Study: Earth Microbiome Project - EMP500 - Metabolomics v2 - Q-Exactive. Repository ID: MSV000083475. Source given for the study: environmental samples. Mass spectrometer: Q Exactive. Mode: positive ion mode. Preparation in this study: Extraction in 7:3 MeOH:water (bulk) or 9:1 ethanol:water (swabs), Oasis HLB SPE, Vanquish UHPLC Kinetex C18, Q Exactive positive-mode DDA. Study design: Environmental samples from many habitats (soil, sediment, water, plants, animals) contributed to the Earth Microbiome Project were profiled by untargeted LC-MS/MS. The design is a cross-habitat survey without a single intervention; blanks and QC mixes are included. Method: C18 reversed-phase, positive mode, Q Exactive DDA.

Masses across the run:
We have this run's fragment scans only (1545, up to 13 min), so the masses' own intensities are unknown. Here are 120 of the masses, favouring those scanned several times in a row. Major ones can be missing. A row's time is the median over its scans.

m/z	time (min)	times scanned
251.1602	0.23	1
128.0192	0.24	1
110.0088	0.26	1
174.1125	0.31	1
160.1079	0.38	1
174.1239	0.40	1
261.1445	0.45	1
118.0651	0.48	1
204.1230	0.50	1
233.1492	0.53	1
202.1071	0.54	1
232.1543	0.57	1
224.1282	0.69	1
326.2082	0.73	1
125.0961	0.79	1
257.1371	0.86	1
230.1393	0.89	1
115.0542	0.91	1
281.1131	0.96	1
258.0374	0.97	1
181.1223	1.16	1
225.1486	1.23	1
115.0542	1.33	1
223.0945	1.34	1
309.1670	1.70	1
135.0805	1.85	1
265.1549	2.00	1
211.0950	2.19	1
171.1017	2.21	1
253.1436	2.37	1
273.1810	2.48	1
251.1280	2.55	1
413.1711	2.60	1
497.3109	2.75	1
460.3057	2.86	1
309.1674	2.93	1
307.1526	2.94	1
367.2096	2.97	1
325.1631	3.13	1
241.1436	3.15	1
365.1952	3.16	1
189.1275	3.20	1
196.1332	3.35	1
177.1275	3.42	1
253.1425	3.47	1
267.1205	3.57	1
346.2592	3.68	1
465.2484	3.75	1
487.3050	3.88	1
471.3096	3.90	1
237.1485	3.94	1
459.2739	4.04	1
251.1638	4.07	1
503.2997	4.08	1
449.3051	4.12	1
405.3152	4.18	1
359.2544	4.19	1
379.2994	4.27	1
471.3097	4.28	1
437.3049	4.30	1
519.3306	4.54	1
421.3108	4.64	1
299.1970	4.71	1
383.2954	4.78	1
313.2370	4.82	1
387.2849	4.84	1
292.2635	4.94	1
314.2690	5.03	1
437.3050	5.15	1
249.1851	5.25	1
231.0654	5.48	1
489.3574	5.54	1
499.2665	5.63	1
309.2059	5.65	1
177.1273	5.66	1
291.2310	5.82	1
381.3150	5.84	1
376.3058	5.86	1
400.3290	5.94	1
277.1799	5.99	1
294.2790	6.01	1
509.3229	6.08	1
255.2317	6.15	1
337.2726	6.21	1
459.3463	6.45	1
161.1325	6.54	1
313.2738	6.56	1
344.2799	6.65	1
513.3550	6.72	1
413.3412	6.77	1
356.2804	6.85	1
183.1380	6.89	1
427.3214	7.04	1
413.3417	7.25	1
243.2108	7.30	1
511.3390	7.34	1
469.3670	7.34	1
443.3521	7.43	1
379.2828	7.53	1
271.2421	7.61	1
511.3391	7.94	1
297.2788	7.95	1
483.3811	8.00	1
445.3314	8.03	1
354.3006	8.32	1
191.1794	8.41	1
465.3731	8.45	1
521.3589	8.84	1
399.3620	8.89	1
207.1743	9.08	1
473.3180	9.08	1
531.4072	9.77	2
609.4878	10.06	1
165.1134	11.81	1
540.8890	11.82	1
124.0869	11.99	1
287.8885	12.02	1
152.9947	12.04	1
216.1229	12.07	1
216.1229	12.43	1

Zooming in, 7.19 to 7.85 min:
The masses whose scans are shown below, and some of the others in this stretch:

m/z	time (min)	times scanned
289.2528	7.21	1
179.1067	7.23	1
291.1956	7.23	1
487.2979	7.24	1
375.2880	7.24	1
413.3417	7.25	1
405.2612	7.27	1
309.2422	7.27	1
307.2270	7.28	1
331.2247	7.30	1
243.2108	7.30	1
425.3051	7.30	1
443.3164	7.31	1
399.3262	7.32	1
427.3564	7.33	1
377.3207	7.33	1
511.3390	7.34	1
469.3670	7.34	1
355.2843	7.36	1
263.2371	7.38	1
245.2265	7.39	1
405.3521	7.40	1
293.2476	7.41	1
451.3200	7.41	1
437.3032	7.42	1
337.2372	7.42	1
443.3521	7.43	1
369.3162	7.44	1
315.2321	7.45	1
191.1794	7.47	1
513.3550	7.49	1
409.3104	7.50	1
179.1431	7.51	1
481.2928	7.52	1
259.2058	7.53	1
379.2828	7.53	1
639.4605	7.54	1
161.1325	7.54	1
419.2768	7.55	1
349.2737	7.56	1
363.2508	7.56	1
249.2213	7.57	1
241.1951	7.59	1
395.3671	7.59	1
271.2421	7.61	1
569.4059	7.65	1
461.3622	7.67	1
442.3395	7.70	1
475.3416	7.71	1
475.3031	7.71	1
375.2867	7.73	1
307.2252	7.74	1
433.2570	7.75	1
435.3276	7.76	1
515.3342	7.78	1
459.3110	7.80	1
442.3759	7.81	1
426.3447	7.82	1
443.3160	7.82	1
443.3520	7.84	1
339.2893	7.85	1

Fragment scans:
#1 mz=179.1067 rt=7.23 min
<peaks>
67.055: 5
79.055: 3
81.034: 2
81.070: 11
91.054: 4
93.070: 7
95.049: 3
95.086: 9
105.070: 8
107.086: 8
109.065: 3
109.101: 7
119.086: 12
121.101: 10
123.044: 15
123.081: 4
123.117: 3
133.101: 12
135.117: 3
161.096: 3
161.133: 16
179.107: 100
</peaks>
Composition C11H15O2+; not identified further.
Fragment ions:
  67.055 = C5H7+
  79.055 = C6H7+
  81.034 = C5H5O+ (C6H10O lost)
  81.070 = C6H9+ (C5H6O2 lost)
  91.054 = C7H7+ (C4H8O2 lost)
  93.070 = C7H9+ (C4H6O2 lost)
  95.049 = C6H7O+ (C5H8O lost)
  95.086 = C7H11+ (C4H4O2 lost)
  105.070 = C8H9+ (C3H6O2 lost)
  107.086 = C8H11+ (C3H4O2 lost)
  109.065 = C7H9O+ (C4H6O lost)
  109.101 = C8H13+ (C3H2O2 lost)
  119.086 = C9H11+ (C2H4O2 lost)
  123.044 = C7H7O2+ (C4H8 lost)
  123.081 = C8H11O+ (C3H4O lost)
  161.096 = C11H13O+ (H2O lost)
  179.107 = precursor

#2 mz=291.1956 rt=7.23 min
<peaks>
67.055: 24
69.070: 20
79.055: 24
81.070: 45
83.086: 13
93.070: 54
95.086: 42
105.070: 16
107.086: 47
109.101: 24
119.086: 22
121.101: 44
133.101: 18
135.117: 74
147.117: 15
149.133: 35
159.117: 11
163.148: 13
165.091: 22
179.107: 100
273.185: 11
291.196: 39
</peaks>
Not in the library, but it fragments like FA 18:4 offset by +13.9793 = +O -H2. That gives C18H26O3 ([M+H]+). Likely change: CH2 oxidized to a carbonyl. The scaffold is a hypothesis.
Fragment ions:
  67.055 = C5H7+
  69.070 = C5H9+
  79.055 = C6H7+
  81.070 = C6H9+
  83.086 = C6H11+
  93.070 = C7H9+
  95.086 = C7H11+
  105.070 = C8H9+
  107.086 = C8H11+
  109.101 = C8H13+
  119.086 = C9H11+
  163.148 = C12H19+
  165.091 = C10H13O2+
  179.107 = C11H15O2+
  273.185 = C18H25O2+ (H2O lost)
  291.196 = precursor

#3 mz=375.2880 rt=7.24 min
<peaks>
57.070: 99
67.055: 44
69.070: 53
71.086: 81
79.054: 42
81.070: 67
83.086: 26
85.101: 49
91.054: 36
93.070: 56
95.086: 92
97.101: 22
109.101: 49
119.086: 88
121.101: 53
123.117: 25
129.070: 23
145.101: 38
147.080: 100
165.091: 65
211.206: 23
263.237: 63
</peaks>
Ion formula probably C24H39O3+.
Fragment ions:
  57.070 = C4H9+
  67.055 = C5H7+
  69.070 = C5H9+
  71.086 = C5H11+
  79.054 = C6H7+
  81.070 = C6H9+
  83.086 = C6H11+
  85.101 = C6H13+
  91.054 = C7H7+
  93.070 = C7H9+
  95.086 = C7H11+
  97.101 = C7H13+
  109.101 = C8H13+
  119.086 = C9H11+
  129.070 = C10H9+
  147.080 = C10H11O+
  165.091 = C10H13O2+
  211.206 = C14H27O+
  263.237 = C18H31O+

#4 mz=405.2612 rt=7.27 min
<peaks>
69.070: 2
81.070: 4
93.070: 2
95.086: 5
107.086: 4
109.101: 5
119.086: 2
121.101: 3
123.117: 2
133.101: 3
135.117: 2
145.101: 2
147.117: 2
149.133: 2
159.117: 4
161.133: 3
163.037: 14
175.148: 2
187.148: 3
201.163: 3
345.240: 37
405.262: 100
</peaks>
Ion C22H38NaO5+, likely [M+Na]+ of C22H38O5; structure open.
Fragment ions:
  69.070 = C5H9+
  81.070 = C6H9+
  93.070 = C7H9+
  95.086 = C7H11+
  107.086 = C8H11+
  109.101 = C8H13+
  119.086 = C9H11+
  163.037 = C7H8NaO3+
  175.148 = C13H19+
  187.148 = C14H19+
  201.163 = C15H21+
  345.240 = C20H34NaO3+ (C2H4O2 lost)
  405.262 = precursor

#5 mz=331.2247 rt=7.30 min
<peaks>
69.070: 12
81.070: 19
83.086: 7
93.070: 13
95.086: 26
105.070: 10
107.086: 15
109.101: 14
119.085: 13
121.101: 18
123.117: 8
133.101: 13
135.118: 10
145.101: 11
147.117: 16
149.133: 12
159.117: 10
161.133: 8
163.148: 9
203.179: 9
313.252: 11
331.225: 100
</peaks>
Composition C19H32NaO3+; not identified further. This ion alone may not settle the call.
Fragment ions:
  69.070 = C5H9+
  81.070 = C6H9+
  83.086 = C6H11+
  93.070 = C7H9+
  95.086 = C7H11+
  105.070 = C8H9+
  107.086 = C8H11+
  109.101 = C8H13+
  119.085 = C9H11+
  163.148 = C12H19+
  203.179 = C15H23+
  331.225 = precursor

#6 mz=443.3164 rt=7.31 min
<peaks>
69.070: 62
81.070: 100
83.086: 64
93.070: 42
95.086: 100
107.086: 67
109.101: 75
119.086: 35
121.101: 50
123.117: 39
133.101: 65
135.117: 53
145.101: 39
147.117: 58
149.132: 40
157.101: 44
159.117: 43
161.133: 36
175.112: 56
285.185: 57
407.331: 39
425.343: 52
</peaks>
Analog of Ergosterol peroxide (CC(C)C(C)C=CC(C)C1CCC2C1(C)CCC1C23C=CC2(CC(O)CCC12C)OO3); mass difference +13.9793, +O -H2. Likely C28H42O4, observed as [M+H]+. The scaffold is a hypothesis.
Fragment ions:
  69.070 = C5H9+
  81.070 = C6H9+
  83.086 = C6H11+
  93.070 = C7H9+
  95.086 = C7H11+
  107.086 = C8H11+
  109.101 = C8H13+
  119.086 = C9H11+
  157.101 = C12H13+
  175.112 = C12H15O+

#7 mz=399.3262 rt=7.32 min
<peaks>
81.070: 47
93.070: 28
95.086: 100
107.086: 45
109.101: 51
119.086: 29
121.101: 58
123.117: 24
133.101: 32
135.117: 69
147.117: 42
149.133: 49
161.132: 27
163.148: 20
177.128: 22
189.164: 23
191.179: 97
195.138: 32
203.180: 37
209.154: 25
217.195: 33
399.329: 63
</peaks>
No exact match. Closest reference: Obeticholic acid, CCC1C(O)C2C3CCC(C(C)CCC(=O)O)C3(C)CCC2C2(C)CCC(O)CC12 ([M+H-2H2O]+ 385.3101), shifted by +14.0157 (+CH2). That gives C27H43O2+. Reads as one more CH2 (methylated form or homolog).
Fragment ions:
  81.070 = C6H9+
  93.070 = C7H9+
  95.086 = C7H11+
  107.086 = C8H11+
  109.101 = C8H13+
  119.086 = C9H11+
  163.148 = C12H19+
  177.128 = C12H17O+
  189.164 = C14H21+
  191.179 = C14H23+
  195.138 = C12H19O2+
  203.180 = C15H23+
  209.154 = C13H21O2+
  217.195 = C16H25+
  399.329 = precursor

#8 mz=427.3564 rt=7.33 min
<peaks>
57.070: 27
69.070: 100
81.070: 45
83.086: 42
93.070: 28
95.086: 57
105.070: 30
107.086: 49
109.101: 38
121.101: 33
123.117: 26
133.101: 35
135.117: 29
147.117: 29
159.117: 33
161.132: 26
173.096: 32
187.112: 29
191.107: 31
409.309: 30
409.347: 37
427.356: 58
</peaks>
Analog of Ergosterol peroxide (CC(C)C(C)C=CC(C)C1CCC2C1(C)CCC1C23C=CC2(CC(O)CCC12C)OO3); mass difference -1.9793, +CH2 -O. So [M+H]+ of C29H46O2. The scaffold is a hypothesis.
Fragment ions:
  57.070 = C4H9+
  69.070 = C5H9+
  81.070 = C6H9+
  83.086 = C6H11+
  93.070 = C7H9+
  95.086 = C7H11+
  105.070 = C8H9+
  107.086 = C8H11+
  109.101 = C8H13+
  173.096 = C12H13O+
  187.112 = C13H15O+
  191.107 = C12H15O2+
  409.347 = C29H45O+ (H2O lost)
  427.356 = precursor

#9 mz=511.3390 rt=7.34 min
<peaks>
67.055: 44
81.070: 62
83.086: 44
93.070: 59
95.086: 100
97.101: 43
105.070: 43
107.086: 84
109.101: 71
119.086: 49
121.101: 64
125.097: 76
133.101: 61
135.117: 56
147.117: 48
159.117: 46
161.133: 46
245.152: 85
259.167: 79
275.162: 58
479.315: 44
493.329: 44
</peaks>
Losses from the precursor: H2O to 493.329. Fragments with one fitting formula: 125.097 C8H13O+, 119.086 C9H11+, 109.101 C8H13+, 107.086 C8H11+, 105.070 C8H9+, 97.101 C7H13+, 95.086 C7H11+, 93.070 C7H9+, 83.086 C6H11+, 81.070 C6H9+, 67.055 C5H7+. Tentative formulas, best first: C30H48NaO5+ 0.31. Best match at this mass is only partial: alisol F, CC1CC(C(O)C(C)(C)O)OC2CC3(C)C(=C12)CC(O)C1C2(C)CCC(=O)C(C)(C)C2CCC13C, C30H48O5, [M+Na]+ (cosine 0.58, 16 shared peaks).

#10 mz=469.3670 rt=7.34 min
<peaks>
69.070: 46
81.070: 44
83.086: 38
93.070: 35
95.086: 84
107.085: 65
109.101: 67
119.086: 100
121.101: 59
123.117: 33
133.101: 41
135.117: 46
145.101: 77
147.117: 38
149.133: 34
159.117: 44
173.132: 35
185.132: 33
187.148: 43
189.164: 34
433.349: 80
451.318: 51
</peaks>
Ion C31H49O3+, likely [M+H]+ of C31H48O3; structure open.
Fragment ions:
  69.070 = C5H9+
  81.070 = C6H9+
  83.086 = C6H11+
  93.070 = C7H9+
  95.086 = C7H11+
  107.085 = C8H11+
  109.101 = C8H13+
  119.086 = C9H11+
  185.132 = C14H17+
  187.148 = C14H19+
  189.164 = C14H21+

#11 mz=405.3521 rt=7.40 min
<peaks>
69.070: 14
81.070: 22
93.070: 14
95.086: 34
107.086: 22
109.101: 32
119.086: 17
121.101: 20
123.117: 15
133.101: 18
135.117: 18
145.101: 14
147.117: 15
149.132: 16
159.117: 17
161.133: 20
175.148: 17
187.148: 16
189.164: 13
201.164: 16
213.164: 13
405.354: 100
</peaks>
Tentative formulas, best first: C30H45+ 0.88. If C30H45+: fragments: 213.164 C16H21+, 201.164 C15H21+, 189.164 C14H21+, 187.148 C14H19+, 175.148 C13H19+, 119.086 C9H11+, 109.101 C8H13+, 107.086 C8H11+, 95.086 C7H11+, 93.070 C7H9+, 81.070 C6H9+, 69.070 C5H9+.

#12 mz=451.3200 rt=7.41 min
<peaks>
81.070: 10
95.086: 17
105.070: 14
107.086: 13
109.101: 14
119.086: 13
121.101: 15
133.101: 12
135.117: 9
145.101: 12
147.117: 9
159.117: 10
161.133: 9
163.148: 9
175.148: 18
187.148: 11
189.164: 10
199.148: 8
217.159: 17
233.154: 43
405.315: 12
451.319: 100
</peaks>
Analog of Betulonic acid (C=C(C)C1CCC2(C(=O)O)CCC3(C)C(CCC4C5(C)CCC(=O)C(C)(C)C5CCC43C)C12); mass difference -4.0313, -H4. That gives C30H42O3 ([M+H]+). Treat the relationship as a lead only.
Fragment ions:
  81.070 = C6H9+
  95.086 = C7H11+
  105.070 = C8H9+
  107.086 = C8H11+
  109.101 = C8H13+
  119.086 = C9H11+
  163.148 = C12H19+
  175.148 = C13H19+
  187.148 = C14H19+
  189.164 = C14H21+
  199.148 = C15H19+
  233.154 = C15H21O2+
  405.315 = C29H41O+ (CH2O2 lost)
  451.319 = precursor

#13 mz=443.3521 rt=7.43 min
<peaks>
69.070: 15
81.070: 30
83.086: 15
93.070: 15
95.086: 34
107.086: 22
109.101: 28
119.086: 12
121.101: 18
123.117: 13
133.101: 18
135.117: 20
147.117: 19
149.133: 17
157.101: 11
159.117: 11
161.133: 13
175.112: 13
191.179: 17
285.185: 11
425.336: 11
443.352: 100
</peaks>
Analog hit: 24(S)-hydroxycholesterol | CC(C)C(O)CCC(C)C1CCC2C3CC=C4CC(O)CCC4(C)C3CCC12C | [M+H-H2O]+ | delta +58.0055 | +C2H2O2. Ion formula C29H47O3+. The scaffold is a hypothesis.
Fragment ions:
  69.070 = C5H9+
  81.070 = C6H9+
  83.086 = C6H11+
  93.070 = C7H9+
  95.086 = C7H11+
  107.086 = C8H11+
  109.101 = C8H13+
  119.086 = C9H11+
  191.179 = C14H23+
  443.352 = precursor

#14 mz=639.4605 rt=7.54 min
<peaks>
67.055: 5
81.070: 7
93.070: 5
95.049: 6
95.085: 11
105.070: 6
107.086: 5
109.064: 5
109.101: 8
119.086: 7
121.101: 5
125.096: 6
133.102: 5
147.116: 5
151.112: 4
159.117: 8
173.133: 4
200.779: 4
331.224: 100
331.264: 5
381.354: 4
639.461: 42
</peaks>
Fragments with one fitting formula: 125.096 C8H13O+, 119.086 C9H11+, 109.101 C8H13+, 105.070 C8H9+, 95.085 C7H11+, 95.049 C6H7O+, 93.070 C7H9+, 81.070 C6H9+, 67.055 C5H7+.

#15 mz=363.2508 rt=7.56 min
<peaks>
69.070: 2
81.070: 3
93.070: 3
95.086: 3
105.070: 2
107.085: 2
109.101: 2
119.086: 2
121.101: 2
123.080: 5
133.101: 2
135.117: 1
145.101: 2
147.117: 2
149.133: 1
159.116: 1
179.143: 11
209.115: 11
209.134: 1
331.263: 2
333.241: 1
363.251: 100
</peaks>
Ion formula probably C20H36NaO4+.
Fragment ions:
  69.070 = C5H9+
  81.070 = C6H9+
  93.070 = C7H9+
  95.086 = C7H11+
  105.070 = C8H9+
  107.085 = C8H11+
  109.101 = C8H13+
  119.086 = C9H11+
  123.080 = C8H11O+
  179.143 = C12H19O+
  209.115 = C10H18NaO3+
  333.241 = C19H34NaO3+ (CH2O lost)
  363.251 = precursor

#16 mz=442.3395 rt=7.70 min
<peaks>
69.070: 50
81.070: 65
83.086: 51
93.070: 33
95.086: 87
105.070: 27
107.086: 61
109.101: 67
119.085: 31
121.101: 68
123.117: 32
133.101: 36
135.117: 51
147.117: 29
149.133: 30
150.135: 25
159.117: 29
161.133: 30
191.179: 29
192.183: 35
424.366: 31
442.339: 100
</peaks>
Composition C29H45O3+; not identified further. Class: Steroids and steroid derivatives. What was isolated is the M+1 isotope of that ion.

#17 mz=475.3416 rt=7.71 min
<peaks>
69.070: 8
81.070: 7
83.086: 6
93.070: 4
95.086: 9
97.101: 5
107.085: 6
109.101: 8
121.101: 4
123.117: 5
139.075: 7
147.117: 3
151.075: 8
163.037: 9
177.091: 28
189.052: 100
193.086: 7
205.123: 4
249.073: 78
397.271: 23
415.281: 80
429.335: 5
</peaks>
Ion formula probably C29H47O5+.

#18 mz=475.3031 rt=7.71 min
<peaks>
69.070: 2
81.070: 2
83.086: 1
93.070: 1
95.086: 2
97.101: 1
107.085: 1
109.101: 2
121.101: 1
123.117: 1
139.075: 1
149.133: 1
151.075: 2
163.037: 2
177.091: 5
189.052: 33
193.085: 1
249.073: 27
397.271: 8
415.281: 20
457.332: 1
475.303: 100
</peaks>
Ion formula probably C26H44NaO6+. This ion alone may not settle the call.
Fragment ions:
  69.070 = C5H9+
  81.070 = C6H9+
  95.086 = C7H11+
  109.101 = C8H13+
  151.075 = C9H11O2+
  163.037 = C7H8NaO3+
  177.091 = C11H13O2+
  189.052 = C9H10NaO3+
  249.073 = C11H14NaO5+
  397.271 = C24H38NaO3+ (C2H6O3 lost)
  415.281 = C24H40NaO4+ (C2H4O2 lost)
  475.303 = precursor

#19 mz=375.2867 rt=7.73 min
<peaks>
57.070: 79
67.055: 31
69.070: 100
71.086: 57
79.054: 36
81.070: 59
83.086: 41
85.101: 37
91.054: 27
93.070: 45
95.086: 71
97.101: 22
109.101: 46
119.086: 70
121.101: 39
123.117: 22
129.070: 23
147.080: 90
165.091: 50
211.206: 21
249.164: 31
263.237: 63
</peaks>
Ion formula probably C24H39O3+.
Fragment ions:
  57.070 = C4H9+
  67.055 = C5H7+
  69.070 = C5H9+
  71.086 = C5H11+
  79.054 = C6H7+
  81.070 = C6H9+
  83.086 = C6H11+
  85.101 = C6H13+
  91.054 = C7H7+
  93.070 = C7H9+
  95.086 = C7H11+
  97.101 = C7H13+
  109.101 = C8H13+
  119.086 = C9H11+
  129.070 = C10H9+
  147.080 = C10H11O+
  165.091 = C10H13O2+
  211.206 = C14H27O+
  263.237 = C18H31O+

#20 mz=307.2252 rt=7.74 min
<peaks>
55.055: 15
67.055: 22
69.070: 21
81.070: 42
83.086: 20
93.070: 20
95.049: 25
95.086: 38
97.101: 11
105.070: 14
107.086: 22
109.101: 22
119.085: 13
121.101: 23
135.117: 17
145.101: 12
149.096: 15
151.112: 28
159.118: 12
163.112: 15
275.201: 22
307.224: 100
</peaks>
Fragments with one fitting formula: 163.112 C11H15O+, 151.112 C10H15O+, 149.096 C10H13O+, 119.085 C9H11+, 109.101 C8H13+, 107.086 C8H11+, 105.070 C8H9+, 97.101 C7H13+, 95.086 C7H11+, 95.049 C6H7O+, 93.070 C7H9+, 83.086 C6H11+, 81.070 C6H9+, 69.070 C5H9+, 67.055 C5H7+.

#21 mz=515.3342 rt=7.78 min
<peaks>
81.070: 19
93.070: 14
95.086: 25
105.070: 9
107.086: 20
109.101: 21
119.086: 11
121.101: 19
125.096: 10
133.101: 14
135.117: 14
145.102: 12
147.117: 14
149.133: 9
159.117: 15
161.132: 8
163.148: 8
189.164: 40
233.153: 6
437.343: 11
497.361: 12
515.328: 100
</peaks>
Fragments with one fitting formula: 163.148 C12H19+, 125.096 C8H13O+, 119.086 C9H11+, 109.101 C8H13+, 107.086 C8H11+, 105.070 C8H9+, 95.086 C7H11+, 93.070 C7H9+, 81.070 C6H9+. Tentative formulas, best first: C29H48NaO6+ 0.22; C24H52O9P+ 0.21.

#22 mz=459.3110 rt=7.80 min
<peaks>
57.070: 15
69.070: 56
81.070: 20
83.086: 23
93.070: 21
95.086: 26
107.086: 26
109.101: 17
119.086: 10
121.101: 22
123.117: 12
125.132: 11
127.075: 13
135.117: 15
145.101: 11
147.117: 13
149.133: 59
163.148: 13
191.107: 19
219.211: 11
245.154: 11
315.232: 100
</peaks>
Tentatively Chaxine B, CC(C)C(C)C=CC(C)C1CCC2C(=CC(=O)OC3(C)CCC(O)CC3=O)C(=O)CCC21C or a related isomer (C28H42O5, [M+H]+). Class: Prenol lipids.
Fragment ions:
  57.070 = C4H9+
  69.070 = C5H9+
  81.070 = C6H9+
  83.086 = C6H11+
  93.070 = C7H9+
  95.086 = C7H11+
  107.086 = C8H11+
  109.101 = C8H13+
  119.086 = C9H11+
  125.132 = C9H17+
  127.075 = C7H11O2+
  163.148 = C12H19+
  191.107 = C12H15O2+
  219.211 = C16H27+
  245.154 = C16H21O2+
  315.232 = C21H31O2+
Ranked candidates for C28H42O5 [M+H]+:
  Chaxine B, CC(C)C(C)C=CC(C)C1CCC2C(=CC(=O)OC3(C)CCC(O)CC3=O)C(=O)CCC21C (41%)
  CC(C)C(C)C=CC(C)C1CCC2C(=CC(=O)OC3CCC(C)(O)C(=O)C3)C(=O)CCC21C (16%)
  something else (43%)

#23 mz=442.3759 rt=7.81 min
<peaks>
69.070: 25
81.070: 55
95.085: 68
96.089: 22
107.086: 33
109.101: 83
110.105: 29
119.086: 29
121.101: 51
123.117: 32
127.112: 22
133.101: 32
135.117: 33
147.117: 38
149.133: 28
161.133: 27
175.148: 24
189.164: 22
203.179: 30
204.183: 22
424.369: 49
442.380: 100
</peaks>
Composition C30H49O2+; not identified further. Class: Prenol lipids. What was isolated is the M+1 isotope of that ion.

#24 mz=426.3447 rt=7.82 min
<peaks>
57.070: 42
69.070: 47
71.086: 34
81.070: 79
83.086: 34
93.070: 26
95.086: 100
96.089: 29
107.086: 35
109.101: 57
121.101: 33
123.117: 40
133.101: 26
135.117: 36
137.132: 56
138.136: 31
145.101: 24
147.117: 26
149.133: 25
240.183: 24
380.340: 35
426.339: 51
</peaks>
Ion formula probably C29H45O2+. What was isolated is the M+1 isotope of that ion.

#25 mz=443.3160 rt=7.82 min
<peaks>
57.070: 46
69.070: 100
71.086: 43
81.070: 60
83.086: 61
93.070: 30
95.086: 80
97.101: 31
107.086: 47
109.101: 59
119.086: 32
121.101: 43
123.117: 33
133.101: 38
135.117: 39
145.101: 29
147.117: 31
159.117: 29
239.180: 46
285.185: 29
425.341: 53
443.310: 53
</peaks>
Tentative formulas, best first: C28H43O4+ 0.88. If C28H43O4+: peaks explained: 285.185 C19H25O2+, 239.180 C18H23+, 119.086 C9H11+, 109.101 C8H13+, 107.086 C8H11+, 97.101 C7H13+, 95.086 C7H11+, 93.070 C7H9+, 83.086 C6H11+, 81.070 C6H9+, 71.086 C5H11+, 69.070 C5H9+, 57.070 C4H9+.

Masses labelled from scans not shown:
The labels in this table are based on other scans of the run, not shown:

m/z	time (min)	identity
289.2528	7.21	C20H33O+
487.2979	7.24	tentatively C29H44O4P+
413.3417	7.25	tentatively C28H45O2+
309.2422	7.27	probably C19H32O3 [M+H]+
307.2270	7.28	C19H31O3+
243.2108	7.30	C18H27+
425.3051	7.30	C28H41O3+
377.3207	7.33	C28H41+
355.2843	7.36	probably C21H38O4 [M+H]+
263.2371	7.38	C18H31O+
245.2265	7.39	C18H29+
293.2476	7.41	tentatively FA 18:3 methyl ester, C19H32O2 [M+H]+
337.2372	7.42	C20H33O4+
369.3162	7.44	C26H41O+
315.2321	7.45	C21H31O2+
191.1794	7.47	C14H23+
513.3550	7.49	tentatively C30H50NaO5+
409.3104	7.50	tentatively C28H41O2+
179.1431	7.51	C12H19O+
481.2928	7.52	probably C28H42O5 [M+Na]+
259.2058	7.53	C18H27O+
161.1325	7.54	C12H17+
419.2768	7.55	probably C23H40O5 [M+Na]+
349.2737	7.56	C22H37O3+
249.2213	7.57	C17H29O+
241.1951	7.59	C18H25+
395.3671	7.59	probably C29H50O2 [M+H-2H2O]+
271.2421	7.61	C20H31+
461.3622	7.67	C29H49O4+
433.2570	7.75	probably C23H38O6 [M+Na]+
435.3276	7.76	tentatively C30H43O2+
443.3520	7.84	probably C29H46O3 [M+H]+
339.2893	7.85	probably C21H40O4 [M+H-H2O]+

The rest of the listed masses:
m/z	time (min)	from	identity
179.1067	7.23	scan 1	C11H15O2+
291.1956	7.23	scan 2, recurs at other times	probably C18H26O3 [M+H]+ (perhaps background, or a peak's tail)
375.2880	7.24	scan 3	tentatively C24H39O3+
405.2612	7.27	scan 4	probably C22H38O5 [M+Na]+
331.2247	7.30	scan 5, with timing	probably [M+Na]+ of the molecule that gives 309.2422 (C19H32O3)
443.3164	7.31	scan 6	probably C28H42O4 [M+H]+
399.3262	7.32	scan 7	C27H43O2+
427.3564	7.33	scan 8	probably C29H46O2 [M+H]+
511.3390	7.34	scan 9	unlabelled
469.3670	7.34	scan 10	probably C31H48O3 [M+H]+
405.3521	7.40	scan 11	unlabelled
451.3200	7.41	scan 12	probably C30H42O3 [M+H]+
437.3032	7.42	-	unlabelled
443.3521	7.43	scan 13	C29H47O3+
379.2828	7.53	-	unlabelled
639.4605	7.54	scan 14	unlabelled
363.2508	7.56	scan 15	tentatively C20H36NaO4+
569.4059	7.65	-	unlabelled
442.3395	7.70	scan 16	perhaps an isotope peak of C29H45O3+
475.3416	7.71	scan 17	tentatively C29H47O5+
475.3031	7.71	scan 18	tentatively C26H44NaO6+
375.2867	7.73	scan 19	tentatively C24H39O3+
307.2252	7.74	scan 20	unlabelled
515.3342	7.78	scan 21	unlabelled
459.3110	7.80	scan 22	tentatively Chaxine B or an isomer, C28H42O5 [M+H]+
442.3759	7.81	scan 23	perhaps an isotope peak of C30H49O2+
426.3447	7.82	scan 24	perhaps an isotope peak of C29H45O2+
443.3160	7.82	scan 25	unlabelled

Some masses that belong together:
- At 7.27 min, 2 masses probably come from one molecule, C19H32O3: 309.2422 [M+H]+ and 331.2247 [M+Na]+.